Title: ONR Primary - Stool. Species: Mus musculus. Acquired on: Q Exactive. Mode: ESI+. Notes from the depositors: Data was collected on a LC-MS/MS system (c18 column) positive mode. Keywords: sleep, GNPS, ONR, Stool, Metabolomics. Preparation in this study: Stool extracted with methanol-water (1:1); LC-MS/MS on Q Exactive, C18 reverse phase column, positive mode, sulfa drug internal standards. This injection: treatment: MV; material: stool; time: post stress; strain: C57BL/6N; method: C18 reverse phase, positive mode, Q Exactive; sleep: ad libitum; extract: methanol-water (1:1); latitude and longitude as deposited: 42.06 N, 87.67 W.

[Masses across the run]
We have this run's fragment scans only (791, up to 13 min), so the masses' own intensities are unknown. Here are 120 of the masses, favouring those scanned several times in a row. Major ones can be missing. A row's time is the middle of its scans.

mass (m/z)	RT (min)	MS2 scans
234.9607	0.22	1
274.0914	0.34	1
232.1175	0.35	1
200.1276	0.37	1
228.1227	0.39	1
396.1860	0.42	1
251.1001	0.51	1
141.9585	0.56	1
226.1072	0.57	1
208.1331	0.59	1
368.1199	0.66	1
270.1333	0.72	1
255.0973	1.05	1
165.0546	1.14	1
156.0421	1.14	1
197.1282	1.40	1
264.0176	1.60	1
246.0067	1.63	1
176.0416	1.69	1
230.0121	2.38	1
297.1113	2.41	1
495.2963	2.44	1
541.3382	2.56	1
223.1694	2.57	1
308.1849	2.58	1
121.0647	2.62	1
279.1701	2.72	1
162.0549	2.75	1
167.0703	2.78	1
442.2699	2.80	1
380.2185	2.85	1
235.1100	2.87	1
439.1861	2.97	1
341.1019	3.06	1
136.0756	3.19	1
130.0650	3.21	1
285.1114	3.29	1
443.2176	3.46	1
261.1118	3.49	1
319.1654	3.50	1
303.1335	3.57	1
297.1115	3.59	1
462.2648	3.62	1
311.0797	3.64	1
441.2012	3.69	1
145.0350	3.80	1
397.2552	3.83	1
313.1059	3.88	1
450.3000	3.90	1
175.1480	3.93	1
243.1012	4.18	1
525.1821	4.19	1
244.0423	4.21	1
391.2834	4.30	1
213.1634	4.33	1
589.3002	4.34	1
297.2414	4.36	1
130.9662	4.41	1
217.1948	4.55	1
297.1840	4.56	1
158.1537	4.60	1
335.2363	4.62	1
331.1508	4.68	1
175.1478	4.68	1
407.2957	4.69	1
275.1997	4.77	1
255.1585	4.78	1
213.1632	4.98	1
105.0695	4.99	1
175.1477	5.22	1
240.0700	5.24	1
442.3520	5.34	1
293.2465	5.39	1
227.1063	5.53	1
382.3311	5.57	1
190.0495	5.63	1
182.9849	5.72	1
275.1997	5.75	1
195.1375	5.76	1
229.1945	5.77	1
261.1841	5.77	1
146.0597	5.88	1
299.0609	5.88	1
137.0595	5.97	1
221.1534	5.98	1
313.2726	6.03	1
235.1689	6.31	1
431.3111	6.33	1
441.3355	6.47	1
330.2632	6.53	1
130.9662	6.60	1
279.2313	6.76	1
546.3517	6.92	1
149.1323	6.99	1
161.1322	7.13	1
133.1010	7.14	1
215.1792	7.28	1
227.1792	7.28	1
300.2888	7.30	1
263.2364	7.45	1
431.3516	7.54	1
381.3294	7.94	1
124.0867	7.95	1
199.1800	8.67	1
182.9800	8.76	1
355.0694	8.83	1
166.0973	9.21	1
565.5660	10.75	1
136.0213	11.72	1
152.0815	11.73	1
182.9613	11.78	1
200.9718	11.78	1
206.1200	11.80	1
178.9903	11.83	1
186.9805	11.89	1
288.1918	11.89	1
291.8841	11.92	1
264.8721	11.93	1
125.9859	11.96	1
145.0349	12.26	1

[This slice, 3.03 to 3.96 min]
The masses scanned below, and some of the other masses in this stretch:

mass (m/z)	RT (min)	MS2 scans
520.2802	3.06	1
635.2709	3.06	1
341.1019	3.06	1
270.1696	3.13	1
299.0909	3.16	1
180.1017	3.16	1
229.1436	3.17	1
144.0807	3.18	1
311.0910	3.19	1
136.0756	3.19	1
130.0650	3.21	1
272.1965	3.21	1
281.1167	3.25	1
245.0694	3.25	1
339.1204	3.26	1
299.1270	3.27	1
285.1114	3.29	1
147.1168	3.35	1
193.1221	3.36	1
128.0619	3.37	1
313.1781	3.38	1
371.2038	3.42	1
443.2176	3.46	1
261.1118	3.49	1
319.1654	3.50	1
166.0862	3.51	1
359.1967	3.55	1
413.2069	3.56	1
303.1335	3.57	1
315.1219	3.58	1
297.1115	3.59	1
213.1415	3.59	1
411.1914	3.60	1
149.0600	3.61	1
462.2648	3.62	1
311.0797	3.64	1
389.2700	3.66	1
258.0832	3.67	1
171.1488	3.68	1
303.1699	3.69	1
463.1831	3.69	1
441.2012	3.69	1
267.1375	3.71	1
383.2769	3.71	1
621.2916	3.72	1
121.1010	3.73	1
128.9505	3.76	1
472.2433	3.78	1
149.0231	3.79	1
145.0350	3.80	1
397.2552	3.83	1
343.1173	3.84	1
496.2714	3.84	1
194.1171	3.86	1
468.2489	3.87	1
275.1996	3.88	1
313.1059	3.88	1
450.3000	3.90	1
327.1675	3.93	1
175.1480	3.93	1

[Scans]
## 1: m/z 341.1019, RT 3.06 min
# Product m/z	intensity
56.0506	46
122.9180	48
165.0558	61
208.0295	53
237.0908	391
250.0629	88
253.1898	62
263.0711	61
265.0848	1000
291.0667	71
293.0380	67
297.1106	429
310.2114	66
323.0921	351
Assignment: Likely formula C19H16O6 ([M+H]+, ion C19H17O6+).
Assigned peaks:
- 323.0921 C19H15O5+ loss of H2O
- 297.1106 C18H17O4+ loss of CO2
- 265.0848 C17H13O3+ loss of C2H4O3
- 263.0711 C17H11O3+ loss of C2H6O3
- 237.0908 C16H13O2+

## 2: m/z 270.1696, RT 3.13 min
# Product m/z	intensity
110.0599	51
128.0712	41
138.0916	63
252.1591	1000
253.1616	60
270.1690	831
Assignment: Ion formula probably C14H24NO4+.
Assigned peaks:
- 270.1690 C14H24NO4+ (precursor)
- 252.1591 C14H22NO3+ loss of H2O
- 138.0916 C8H12NO+
- 128.0712 C6H10NO2+
- 110.0599 C6H8NO+

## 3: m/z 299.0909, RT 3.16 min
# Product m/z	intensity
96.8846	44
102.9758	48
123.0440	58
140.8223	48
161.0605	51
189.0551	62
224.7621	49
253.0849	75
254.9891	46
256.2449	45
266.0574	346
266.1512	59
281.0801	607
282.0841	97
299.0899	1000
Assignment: Composition C17H15O5+; not identified further.
Assigned peaks:
- 299.0899 C17H15O5+ (precursor)
- 281.0801 C17H13O4+ loss of H2O
- 266.0574 C16H10O4+•
- 253.0849 C16H13O3+ loss of CH2O2
- 189.0551 C11H9O3+
- 123.0440 C7H7O2+

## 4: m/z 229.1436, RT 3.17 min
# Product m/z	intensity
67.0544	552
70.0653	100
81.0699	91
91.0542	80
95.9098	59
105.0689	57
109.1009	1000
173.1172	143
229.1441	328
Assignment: Likely formula C12H20O4 ([M+H]+, ion C12H21O4+).
Assigned peaks:
- 229.1441 C12H21O4+ (precursor)
- 173.1172 C9H17O3+ loss of C3H4O
- 109.1009 C8H13+
- 105.0689 C8H9+
- 91.0542 C7H7+
- 81.0699 C6H9+
- 67.0544 C5H7+

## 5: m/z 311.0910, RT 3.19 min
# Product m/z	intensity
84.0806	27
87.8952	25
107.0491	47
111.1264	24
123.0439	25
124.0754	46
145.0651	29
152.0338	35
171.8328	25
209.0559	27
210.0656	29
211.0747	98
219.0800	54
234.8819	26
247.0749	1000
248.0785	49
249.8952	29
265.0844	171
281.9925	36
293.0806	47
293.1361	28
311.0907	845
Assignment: Likely formula C18H14O5 ([M+H]+, ion C18H15O5+).
Assigned peaks:
- 311.0907 C18H15O5+ (precursor)
- 293.0806 C18H13O4+ loss of H2O
- 265.0844 C17H13O3+ loss of CH2O2
- 247.0749 C17H11O2+ loss of CH2O2 + H2O
- 219.0800 C16H11O+ loss of C2H4O4
- 211.0747 C14H11O2+
- 107.0491 C7H7O+

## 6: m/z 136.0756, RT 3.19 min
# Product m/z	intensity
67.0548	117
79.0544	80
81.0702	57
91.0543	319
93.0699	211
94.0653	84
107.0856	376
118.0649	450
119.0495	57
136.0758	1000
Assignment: Composition C8H10NO+; not identified further.
Assigned peaks:
- 136.0758 C8H10NO+ (precursor)
- 119.0495 C8H7O+ loss of NH3
- 118.0649 C8H8N+ loss of H2O
- 94.0653 C6H8N+ loss of C2H2O
- 93.0699 C7H9+ loss of HNCO
- 91.0543 C7H7+ loss of CH3NO
- 81.0702 C6H9+ loss of C2HNO
- 79.0544 C6H7+ loss of C2H3NO
- 67.0548 C5H7+ loss of C3H3NO

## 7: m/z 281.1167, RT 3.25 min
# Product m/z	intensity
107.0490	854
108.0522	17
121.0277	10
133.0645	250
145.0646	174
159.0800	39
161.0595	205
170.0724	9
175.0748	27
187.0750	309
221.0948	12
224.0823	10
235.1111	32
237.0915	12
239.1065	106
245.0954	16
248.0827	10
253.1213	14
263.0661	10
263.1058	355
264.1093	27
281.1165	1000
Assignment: Composition C18H17O3+; not identified further.
Assigned peaks:
- 281.1165 C18H17O3+ (precursor)
- 263.1058 C18H15O2+ loss of H2O
- 239.1065 C16H15O2+ loss of C2H2O
- 187.0750 C12H11O2+ loss of C6H6O
- 161.0595 C10H9O2+
- 159.0800 C11H11O+
- 145.0646 C10H9O+
- 133.0645 C9H9O+
- 107.0490 C7H7O+

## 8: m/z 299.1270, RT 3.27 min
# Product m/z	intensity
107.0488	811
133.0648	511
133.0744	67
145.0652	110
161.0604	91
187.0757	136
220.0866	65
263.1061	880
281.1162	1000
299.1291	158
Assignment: C18H18O4, seen as [M+H]+. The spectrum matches Enterolactone, c1ccc(CC2C(=O)OCC2Cc2cccc(O)c2)cc1O (MSI level 2). Compound class: Lignans, neolignans and related compounds / Furanoid lignans.
Assigned peaks:
- 299.1291 C18H19O4+ (precursor)
- 281.1162 C18H17O3+ loss of H2O
- 263.1061 C18H15O2+ loss of 2 H2O
- 187.0757 C12H11O2+
- 161.0604 C10H9O2+
- 145.0652 C10H9O+
- 133.0648 C9H9O+
- 107.0488 C7H7O+

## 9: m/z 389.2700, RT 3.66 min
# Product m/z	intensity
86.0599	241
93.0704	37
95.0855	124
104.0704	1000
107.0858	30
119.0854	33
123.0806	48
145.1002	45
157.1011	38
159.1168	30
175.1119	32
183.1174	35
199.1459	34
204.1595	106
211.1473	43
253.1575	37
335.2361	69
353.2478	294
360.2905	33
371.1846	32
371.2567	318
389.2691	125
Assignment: Ion formula probably C24H37O4+. This scan alone may not settle the call. Some main peaks are unassigned, so the spectrum may be mixed.

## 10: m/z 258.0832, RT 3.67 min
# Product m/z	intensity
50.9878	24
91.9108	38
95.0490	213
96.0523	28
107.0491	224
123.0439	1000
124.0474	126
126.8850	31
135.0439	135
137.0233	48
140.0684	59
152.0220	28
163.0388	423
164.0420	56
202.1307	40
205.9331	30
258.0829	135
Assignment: By mass alone: 123.0439 C7H7O2+, 107.0491 C7H7O+, 95.0490 C6H7O+.

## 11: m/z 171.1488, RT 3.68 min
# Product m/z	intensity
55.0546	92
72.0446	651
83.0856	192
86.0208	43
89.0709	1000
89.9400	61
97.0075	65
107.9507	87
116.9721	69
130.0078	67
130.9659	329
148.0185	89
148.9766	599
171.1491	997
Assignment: Tentatively 3-Cyclohexyl-1,1-dimethylurea, CN(C)C(=O)NC1CCCCC1 (C9H18N2O, [M+H]+).
Ranked candidates for C9H18N2O [M+H]+:
- 3-Cyclohexyl-1,1-dimethylurea, CN(C)C(=O)NC1CCCCC1: 0.59
- something else: 0.41
Assigned peaks:
- 171.1491 C9H19N2O+ (precursor)
- 89.0709 C3H9N2O+ loss of C6H10
- 83.0856 C6H11+ loss of C3H8N2O
- 72.0446 C3H6NO+ loss of C6H13N
- 55.0546 C4H7+

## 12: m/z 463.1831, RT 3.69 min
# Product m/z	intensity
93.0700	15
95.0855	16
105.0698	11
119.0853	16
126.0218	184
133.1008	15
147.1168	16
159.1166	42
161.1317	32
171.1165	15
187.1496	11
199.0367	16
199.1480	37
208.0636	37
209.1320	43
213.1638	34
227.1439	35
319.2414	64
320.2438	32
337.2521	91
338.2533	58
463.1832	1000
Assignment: [M+Na]+ of C24H28N2O6, probably Diferuloyl putrescine, COc1cc(C=CC(=O)NCCCCNC(=O)C=Cc2ccc(O)c(OC)c2)ccc1O. Class: Cinnamic acids and derivatives. Another ion of the same compound would help confirm this.
Assigned peaks:
- 463.1832 C24H28N2NaO6+ (precursor)
- 213.1638 C16H21+
- 209.1320 C16H17+
- 208.0636 C13H8N2O+•
- 199.1480 C15H19+
- 199.0367 C10H8NaO3+
- 171.1165 C13H15+
- 161.1317 C12H17+
- 159.1166 C12H15+
- 147.1168 C11H15+
- 133.1008 C10H13+
- 119.0853 C9H11+
- 105.0698 C8H9+
- 95.0855 C7H11+
- 93.0700 C7H9+

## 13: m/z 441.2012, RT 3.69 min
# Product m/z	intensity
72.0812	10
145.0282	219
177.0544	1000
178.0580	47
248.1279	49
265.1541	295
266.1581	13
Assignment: Appears at about the same time as scan 12, and together they fit one molecule, C24H28N2O6, as [M+Na]+ there and [M+H]+ here. [M+H]+ of Diferuloyl putrescine (C24H28N2O6); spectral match. COc1cc(C=CC(=O)NCCCCNC(=O)C=Cc2ccc(O)c(OC)c2)ccc1O. Class: Benzenoids / Phenols.
Assigned peaks:
- 265.1541 C14H21N2O3+
- 248.1279 C14H18NO3+
- 177.0544 C10H9O3+ feruloyl acylium
- 145.0282 C9H5O2+

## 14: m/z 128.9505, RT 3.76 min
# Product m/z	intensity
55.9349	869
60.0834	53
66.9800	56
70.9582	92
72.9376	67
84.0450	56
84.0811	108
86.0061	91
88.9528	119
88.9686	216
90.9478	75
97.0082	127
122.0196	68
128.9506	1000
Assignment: Likely inorganic or metal-containing ion.

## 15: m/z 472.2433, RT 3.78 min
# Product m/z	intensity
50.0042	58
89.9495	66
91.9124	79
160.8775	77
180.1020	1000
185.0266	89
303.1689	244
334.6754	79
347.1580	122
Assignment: Ion formula probably C25H34N3O6+.
Assigned peaks:
- 303.1689 C17H23N2O3+
- 180.1020 C10H14NO2+

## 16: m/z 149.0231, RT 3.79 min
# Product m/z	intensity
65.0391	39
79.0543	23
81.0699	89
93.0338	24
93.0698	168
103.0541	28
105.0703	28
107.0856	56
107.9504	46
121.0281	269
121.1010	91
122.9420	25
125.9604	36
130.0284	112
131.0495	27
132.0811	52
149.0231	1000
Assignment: Composition C8H5O3+; not identified further.

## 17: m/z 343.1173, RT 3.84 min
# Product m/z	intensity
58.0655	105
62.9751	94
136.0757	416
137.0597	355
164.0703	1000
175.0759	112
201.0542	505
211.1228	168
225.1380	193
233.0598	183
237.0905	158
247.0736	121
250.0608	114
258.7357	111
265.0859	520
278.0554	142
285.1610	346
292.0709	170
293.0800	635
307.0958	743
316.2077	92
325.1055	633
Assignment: Ion formula probably C19H19O6+.
Assigned peaks:
- 325.1055 C19H17O5+ loss of H2O
- 307.0958 C19H15O4+ loss of 2 H2O
- 293.0800 C18H13O4+
- 265.0859 C17H13O3+ loss of C2H6O3
- 237.0905 C16H13O2+
- 233.0598 C16H9O2+
- 201.0542 C12H9O3+
- 175.0759 C11H11O2+
- 137.0597 C8H9O2+

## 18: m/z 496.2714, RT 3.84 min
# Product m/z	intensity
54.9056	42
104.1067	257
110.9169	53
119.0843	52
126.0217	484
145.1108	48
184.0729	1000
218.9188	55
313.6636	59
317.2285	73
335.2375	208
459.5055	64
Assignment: Ranked ion formulas (unconfirmed): C26H42NO6S+, score 0.61. The first would be C26H41NO6S as [M+H]+. Under C26H42NO6S+: fragment formulas: 335.2375 C24H31O+, 317.2285 C21H33S+, 126.0217 C2H8NO3S+, 104.1067 C5H14NO+.

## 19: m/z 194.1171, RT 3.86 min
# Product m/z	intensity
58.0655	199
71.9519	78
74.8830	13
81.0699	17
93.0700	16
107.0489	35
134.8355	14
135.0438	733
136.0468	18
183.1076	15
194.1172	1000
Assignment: [M]+ of C11H16NO2; a weak lead is (4-carboxyphenyl)methyl-trimethylazanium, C[N+](C)(C)Cc1ccc(C(=O)O)cc1 or something close to it.
Ranked candidates for C11H16NO2 [M]+:
- (4-carboxyphenyl)methyl-trimethylazanium, C[N+](C)(C)Cc1ccc(C(=O)O)cc1: 0.49
- (3-carboxyphenyl)methyl-trimethylazanium, C[N+](C)(C)Cc1cccc(C(=O)O)c1: 0.06
- something else: 0.45
Assigned peaks:
- 194.1172 C11H16NO2+ (precursor)
- 135.0438 C8H7O2+ loss of C3H9N
- 107.0489 C7H7O+ loss of C4H9NO
- 58.0655 C3H8N+

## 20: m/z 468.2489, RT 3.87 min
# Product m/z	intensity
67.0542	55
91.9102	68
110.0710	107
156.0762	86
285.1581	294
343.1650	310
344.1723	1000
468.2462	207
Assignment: Ranked ion formulas (unconfirmed): C26H34N3O5+, score 0.75. The first would be C26H33N3O5 as [M+H]+. Under C26H34N3O5+: peaks explained: 343.1650 C19H23N2O4+, 285.1581 C17H21N2O2+, 156.0762 C6H10N3O2+, 110.0710 C5H8N3+, 67.0542 C5H7+.

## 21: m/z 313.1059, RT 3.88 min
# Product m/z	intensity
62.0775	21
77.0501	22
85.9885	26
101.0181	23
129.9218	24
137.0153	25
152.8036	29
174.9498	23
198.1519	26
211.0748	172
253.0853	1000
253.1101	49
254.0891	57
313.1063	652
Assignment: Ion formula probably C18H17O5+. Another ion of the same compound would help confirm this.
Assigned peaks:
- 313.1063 C18H17O5+ (precursor)
- 253.0853 C16H13O3+ loss of C2H4O2
- 211.0748 C14H11O2+

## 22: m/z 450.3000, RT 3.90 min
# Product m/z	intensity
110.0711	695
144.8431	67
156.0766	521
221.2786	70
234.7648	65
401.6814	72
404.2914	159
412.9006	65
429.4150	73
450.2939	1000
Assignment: By mass alone: 156.0766 C6H10N3O2+, 110.0711 C5H8N3+. Possible markers: 110.0711 (histidine immonium).

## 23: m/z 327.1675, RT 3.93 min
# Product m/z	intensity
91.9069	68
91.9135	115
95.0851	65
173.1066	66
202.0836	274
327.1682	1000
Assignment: Likely formula C17H24N2O3 ([M+Na]+, ion C17H24N2NaO3+).
Assigned peaks:
- 327.1682 C17H24N2NaO3+ (precursor)
- 202.0836 C10H13NNaO2+
- 173.1066 C11H13N2+
- 95.0851 C7H11+

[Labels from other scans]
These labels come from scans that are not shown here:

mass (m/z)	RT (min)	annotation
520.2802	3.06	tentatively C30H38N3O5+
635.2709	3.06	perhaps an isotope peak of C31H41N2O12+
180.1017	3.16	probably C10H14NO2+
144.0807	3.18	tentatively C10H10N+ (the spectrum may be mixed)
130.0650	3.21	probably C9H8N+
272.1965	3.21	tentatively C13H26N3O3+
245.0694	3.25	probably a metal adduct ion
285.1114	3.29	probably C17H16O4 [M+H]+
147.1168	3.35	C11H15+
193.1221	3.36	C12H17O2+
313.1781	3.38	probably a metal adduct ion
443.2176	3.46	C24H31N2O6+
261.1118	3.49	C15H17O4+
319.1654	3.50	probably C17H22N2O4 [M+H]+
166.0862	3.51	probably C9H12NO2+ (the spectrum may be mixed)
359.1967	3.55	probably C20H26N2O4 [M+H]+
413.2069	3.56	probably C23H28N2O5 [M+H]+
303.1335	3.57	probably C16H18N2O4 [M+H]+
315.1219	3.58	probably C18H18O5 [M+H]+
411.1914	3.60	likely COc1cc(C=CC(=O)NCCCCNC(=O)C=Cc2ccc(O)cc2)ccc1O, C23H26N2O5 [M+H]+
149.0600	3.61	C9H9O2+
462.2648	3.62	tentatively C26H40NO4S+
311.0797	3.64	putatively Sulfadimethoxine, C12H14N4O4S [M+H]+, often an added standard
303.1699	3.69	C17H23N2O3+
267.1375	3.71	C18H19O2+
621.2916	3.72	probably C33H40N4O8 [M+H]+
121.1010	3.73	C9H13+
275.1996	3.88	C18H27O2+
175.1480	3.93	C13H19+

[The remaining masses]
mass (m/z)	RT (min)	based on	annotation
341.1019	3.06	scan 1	probably C19H16O6 [M+H]+
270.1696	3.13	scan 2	tentatively C14H24NO4+
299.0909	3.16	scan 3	C17H15O5+
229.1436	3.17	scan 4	probably C12H20O4 [M+H]+
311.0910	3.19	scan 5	probably C18H14O5 [M+H]+
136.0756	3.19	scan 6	C8H10NO+
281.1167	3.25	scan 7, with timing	probably [M+H-H2O]+ of the molecule that gives 299.1270 (putatively Enterolactone)
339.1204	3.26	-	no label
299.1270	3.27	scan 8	putatively Enterolactone, C18H18O4 [M+H]+
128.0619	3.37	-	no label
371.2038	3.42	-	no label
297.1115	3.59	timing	probably [M+H-H2O]+ of the molecule that gives 315.1219 (C18H18O5)
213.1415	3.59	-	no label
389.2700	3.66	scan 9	tentatively C24H37O4+ (the spectrum may be mixed)
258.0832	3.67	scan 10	no label
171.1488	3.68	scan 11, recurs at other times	tentatively 3-Cyclohexyl-1,1-dimethylurea, C9H18N2O [M+H]+ (perhaps background, or a peak's tail)
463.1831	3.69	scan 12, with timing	probably [M+Na]+ of the molecule that gives 441.2012 (putatively Diferuloyl putrescine)
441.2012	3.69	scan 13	putatively Diferuloyl putrescine, C24H28N2O6 [M+H]+
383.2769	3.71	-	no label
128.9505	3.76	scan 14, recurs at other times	probably an inorganic or metal-containing ion (perhaps background, or a peak's tail)
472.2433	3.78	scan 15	tentatively C25H34N3O6+
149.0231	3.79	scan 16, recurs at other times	probably C8H5O3+ (perhaps background, or a peak's tail)
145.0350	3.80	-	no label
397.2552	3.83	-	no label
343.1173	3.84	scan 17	tentatively C19H19O6+
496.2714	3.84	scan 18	no label
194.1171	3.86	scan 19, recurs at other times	tentatively (4-carboxyphenyl)methyl-trimethylazanium or an isomer, C11H16NO2 [M]+, usually a lab contaminant (perhaps background, or a peak's tail)
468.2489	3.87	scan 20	no label
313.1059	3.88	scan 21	tentatively C18H17O5+
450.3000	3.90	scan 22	no label
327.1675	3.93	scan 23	probably C17H24N2O3 [M+Na]+

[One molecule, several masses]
- At 3.27 min, 2 masses probably come from one molecule, putatively Enterolactone (C18H18O4): 299.1270 [M+H]+ and 281.1167 [M+H-H2O]+.
- At 3.58 min, 2 masses probably come from one molecule, C18H18O5: 315.1219 [M+H]+ and 297.1115 [M+H-H2O]+.
- At 3.69 min, 2 masses probably come from one molecule, putatively Diferuloyl putrescine (C24H28N2O6): 441.2012 [M+H]+ and 463.1831 [M+Na]+.